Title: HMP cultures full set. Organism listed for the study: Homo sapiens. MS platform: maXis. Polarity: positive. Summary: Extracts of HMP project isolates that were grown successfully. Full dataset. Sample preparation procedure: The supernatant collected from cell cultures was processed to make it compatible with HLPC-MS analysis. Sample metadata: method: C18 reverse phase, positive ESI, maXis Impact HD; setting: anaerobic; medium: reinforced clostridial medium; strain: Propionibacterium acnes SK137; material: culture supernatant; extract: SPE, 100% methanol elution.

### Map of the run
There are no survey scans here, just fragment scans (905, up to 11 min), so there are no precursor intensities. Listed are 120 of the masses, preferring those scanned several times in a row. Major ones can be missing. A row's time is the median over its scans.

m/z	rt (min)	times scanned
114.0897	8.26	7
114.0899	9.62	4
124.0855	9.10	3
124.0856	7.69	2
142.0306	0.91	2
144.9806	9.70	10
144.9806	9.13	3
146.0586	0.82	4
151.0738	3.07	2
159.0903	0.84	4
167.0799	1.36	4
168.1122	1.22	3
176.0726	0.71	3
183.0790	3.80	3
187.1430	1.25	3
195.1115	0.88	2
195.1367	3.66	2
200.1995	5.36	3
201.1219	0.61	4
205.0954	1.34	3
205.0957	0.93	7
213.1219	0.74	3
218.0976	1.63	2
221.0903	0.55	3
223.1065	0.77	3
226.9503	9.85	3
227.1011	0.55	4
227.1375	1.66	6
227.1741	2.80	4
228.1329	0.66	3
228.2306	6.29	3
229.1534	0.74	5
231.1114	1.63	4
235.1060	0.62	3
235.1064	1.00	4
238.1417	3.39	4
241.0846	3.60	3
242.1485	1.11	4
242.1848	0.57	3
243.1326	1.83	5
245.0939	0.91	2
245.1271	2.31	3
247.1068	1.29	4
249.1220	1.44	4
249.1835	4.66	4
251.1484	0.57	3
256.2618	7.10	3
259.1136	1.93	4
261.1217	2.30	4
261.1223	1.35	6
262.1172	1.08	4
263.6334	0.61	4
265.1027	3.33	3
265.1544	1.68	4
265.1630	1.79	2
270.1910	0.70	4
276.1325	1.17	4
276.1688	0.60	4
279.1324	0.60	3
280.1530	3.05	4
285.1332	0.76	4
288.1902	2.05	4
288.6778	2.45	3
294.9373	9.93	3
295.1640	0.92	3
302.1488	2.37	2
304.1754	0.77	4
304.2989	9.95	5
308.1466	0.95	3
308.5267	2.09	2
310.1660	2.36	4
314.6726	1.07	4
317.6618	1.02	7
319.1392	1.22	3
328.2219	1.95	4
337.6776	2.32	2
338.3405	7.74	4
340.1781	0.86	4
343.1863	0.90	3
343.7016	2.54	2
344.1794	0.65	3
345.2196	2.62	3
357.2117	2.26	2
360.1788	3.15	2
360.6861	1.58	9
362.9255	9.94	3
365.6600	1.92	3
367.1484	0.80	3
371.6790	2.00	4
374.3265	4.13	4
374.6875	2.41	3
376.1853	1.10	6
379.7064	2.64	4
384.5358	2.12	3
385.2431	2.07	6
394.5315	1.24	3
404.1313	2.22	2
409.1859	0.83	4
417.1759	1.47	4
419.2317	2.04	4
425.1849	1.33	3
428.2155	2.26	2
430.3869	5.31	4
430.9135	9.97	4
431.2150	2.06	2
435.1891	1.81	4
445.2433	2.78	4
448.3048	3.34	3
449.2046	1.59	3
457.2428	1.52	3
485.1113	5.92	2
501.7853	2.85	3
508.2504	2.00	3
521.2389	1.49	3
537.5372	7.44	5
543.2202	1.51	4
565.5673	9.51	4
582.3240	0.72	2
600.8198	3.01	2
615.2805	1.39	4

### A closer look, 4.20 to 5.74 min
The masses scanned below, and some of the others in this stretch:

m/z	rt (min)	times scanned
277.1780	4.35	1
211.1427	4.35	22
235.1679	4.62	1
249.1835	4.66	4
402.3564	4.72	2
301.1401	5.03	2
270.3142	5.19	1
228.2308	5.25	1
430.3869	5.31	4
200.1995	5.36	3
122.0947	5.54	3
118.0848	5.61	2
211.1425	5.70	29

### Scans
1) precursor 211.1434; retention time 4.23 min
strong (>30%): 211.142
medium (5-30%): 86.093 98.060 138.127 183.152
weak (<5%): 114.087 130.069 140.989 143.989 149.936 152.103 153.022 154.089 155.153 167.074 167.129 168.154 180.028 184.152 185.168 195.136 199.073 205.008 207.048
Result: Ion formula probably C11H19N2O2+.

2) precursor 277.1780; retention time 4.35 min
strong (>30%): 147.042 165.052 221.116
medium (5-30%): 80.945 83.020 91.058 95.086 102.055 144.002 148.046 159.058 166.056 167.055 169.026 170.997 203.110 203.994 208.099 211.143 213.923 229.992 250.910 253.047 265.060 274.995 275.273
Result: Ion formula probably C17H25O3+. A better scan would help confirm this. Much of the strong signal is not assigned to this ion.

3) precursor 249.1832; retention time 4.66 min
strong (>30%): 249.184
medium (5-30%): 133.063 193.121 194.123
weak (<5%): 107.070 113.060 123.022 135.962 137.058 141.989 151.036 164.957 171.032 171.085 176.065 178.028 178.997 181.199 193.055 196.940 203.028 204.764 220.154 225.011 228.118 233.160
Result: Composition C16H25O2+; not identified further. A better scan would help confirm this.

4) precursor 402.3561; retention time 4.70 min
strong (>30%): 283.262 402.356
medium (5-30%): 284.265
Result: [M]+ of C23H48NO4; probably 2-hexadecanoyloxyethyl-bis(2-hydroxyethyl)-methylazanium, CCCCCCCCCCCCCCCC(=O)OCC[N+](C)(CCO)CCO or a near isomer. Confidence 0.70.
Fragment ions:
- 283.262 C18H35O2+ (loss of C5H13NO2)
- 402.356 precursor

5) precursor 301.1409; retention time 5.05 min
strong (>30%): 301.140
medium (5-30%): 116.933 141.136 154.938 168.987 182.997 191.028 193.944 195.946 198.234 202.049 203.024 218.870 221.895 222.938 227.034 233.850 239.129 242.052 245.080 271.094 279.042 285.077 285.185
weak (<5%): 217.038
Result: Ion formula probably C16H22NaO4+. A better scan would help confirm this. Much of the strong signal is not assigned to this ion.

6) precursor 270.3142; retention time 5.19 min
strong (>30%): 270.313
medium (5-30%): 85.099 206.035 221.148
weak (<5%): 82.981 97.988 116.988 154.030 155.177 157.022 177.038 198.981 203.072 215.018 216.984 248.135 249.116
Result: Ion formula probably C18H40N+.

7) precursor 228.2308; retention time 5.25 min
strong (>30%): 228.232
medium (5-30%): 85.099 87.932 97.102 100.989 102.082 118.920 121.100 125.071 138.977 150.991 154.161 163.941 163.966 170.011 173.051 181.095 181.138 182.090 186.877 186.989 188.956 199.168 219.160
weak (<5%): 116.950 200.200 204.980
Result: Ion formula probably C14H30NO+. A better scan would help confirm this.

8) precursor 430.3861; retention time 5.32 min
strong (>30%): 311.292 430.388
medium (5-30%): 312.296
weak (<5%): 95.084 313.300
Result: Tentatively bis(2-hydroxyethyl)-methyl-(2-octadecanoyloxyethyl)azanium, CCCCCCCCCCCCCCCCCC(=O)OCC[N+](C)(CCO)CCO or a related isomer (C25H52NO4, [M]+). Confidence 0.62.
Fragment ions:
- 311.292 C20H39O2+ (loss of C5H13NO2)
- 430.388 precursor

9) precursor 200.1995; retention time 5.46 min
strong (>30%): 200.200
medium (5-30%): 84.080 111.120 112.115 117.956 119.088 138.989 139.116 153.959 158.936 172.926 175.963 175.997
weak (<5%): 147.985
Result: Composition C12H26NO+; not identified further. A better scan would help confirm this.

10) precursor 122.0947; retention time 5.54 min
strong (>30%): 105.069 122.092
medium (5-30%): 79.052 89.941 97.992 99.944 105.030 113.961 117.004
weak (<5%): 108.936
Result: Ion formula probably C6H13NNa+. A better scan would help confirm this.

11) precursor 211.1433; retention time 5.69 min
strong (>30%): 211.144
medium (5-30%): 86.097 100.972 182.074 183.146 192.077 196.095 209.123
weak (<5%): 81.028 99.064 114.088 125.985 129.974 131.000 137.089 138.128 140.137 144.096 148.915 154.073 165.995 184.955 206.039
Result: C11H19N2O2+; most likely C11H18N2O2 as [M+H]+. No structure assigned.

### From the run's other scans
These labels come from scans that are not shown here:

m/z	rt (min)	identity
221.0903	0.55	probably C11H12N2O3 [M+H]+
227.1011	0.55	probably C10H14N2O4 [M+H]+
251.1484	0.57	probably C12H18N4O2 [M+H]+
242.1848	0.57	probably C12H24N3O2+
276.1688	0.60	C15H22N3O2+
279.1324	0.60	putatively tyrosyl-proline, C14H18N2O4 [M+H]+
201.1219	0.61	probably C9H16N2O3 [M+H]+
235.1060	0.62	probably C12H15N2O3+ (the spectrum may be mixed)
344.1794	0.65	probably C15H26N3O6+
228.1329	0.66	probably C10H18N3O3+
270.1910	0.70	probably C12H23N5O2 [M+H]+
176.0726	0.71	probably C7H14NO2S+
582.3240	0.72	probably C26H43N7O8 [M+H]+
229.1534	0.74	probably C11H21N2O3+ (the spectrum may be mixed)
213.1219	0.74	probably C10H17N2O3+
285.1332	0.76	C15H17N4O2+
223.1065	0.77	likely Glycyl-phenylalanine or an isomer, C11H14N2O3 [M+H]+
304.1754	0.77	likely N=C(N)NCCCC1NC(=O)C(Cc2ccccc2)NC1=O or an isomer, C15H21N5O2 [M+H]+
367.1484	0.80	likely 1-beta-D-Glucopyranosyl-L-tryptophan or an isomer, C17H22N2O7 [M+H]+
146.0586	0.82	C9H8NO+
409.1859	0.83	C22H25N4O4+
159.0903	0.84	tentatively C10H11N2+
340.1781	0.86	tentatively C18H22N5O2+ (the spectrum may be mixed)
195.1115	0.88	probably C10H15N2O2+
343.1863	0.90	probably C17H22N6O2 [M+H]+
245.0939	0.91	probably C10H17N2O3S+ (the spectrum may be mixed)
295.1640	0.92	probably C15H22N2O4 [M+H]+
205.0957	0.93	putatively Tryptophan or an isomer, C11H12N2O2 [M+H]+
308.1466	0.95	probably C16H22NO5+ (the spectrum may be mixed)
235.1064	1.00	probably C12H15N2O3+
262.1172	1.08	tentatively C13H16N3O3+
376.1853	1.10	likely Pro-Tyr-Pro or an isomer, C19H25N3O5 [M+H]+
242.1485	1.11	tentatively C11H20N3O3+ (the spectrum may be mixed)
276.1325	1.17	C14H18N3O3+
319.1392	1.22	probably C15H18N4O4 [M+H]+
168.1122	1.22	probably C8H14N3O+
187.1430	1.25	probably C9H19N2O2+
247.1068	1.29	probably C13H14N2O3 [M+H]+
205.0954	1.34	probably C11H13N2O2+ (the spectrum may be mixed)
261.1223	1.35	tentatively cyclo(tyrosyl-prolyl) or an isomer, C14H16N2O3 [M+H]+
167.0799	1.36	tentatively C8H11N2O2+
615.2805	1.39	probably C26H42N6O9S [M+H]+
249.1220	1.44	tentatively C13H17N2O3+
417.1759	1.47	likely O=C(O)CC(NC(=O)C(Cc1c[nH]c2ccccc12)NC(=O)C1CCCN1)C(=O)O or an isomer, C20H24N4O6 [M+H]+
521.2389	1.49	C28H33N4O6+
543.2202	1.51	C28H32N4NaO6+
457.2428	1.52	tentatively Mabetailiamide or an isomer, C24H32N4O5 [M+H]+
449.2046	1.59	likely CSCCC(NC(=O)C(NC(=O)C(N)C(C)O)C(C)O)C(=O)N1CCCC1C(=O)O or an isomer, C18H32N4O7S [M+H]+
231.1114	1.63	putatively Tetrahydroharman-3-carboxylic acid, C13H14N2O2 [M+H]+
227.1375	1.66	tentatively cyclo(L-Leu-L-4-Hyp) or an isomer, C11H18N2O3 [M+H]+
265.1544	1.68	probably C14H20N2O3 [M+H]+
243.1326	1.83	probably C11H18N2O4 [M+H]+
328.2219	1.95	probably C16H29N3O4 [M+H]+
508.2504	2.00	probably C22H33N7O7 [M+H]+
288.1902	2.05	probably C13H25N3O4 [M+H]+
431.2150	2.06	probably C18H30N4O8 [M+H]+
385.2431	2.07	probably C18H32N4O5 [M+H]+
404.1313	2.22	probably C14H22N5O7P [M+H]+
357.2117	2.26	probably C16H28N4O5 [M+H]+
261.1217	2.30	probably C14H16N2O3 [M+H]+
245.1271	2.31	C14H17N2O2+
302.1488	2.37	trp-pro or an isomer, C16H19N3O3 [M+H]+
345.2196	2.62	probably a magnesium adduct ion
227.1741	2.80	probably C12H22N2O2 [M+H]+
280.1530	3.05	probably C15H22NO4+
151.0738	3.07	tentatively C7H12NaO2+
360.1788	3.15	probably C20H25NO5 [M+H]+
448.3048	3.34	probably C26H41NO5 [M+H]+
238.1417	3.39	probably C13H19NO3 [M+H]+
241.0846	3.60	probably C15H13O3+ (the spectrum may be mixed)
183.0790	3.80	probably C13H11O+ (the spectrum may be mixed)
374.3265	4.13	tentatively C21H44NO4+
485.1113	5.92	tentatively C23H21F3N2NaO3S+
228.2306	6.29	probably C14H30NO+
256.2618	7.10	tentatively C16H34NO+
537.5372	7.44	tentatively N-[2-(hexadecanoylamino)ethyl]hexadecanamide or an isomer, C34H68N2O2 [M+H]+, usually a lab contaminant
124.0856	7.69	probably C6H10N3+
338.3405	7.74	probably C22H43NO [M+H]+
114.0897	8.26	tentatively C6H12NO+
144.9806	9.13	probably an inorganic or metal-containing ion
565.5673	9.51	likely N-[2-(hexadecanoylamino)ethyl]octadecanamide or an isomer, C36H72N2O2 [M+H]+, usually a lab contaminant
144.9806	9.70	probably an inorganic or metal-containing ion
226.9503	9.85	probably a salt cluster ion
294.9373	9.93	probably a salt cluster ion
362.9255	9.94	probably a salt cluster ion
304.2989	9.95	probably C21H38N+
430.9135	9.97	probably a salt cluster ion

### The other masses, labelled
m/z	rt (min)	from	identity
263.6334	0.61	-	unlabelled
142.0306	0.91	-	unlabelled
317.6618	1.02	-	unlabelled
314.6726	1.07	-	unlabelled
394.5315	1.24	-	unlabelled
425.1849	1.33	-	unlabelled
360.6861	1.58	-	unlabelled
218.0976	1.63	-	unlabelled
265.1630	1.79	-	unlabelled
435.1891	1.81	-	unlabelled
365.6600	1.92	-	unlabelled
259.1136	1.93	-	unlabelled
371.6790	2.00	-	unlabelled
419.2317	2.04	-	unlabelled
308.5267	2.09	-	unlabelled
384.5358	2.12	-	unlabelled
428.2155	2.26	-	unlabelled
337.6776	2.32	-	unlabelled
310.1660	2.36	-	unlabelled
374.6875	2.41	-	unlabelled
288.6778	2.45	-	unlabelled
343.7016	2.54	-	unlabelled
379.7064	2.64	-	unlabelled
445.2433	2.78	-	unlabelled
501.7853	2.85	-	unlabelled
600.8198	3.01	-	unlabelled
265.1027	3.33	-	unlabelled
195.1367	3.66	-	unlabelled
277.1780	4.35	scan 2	tentatively C17H25O3+ (the spectrum may be mixed)
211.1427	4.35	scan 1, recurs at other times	tentatively C11H19N2O2+ (perhaps background, or a peak's tail)
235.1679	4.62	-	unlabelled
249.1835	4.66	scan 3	probably C16H25O2+
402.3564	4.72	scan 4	likely 2-hexadecanoyloxyethyl-bis(2-hydroxyethyl)-methylazanium or an isomer, C23H48NO4 [M]+, usually a lab contaminant
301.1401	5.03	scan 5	tentatively C16H22NaO4+ (the spectrum may be mixed)
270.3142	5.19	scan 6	tentatively C18H40N+
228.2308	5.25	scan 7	tentatively C14H30NO+
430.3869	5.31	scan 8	tentatively bis(2-hydroxyethyl)-methyl-(2-octadecanoyloxyethyl)azanium or an isomer, C25H52NO4 [M]+, usually a lab contaminant
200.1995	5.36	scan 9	probably C12H26NO+
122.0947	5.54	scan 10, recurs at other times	tentatively C6H13NNa+ (perhaps background, or a peak's tail)
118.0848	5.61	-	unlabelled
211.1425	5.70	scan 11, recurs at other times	probably C11H18N2O2 [M+H]+ (perhaps background, or a peak's tail)
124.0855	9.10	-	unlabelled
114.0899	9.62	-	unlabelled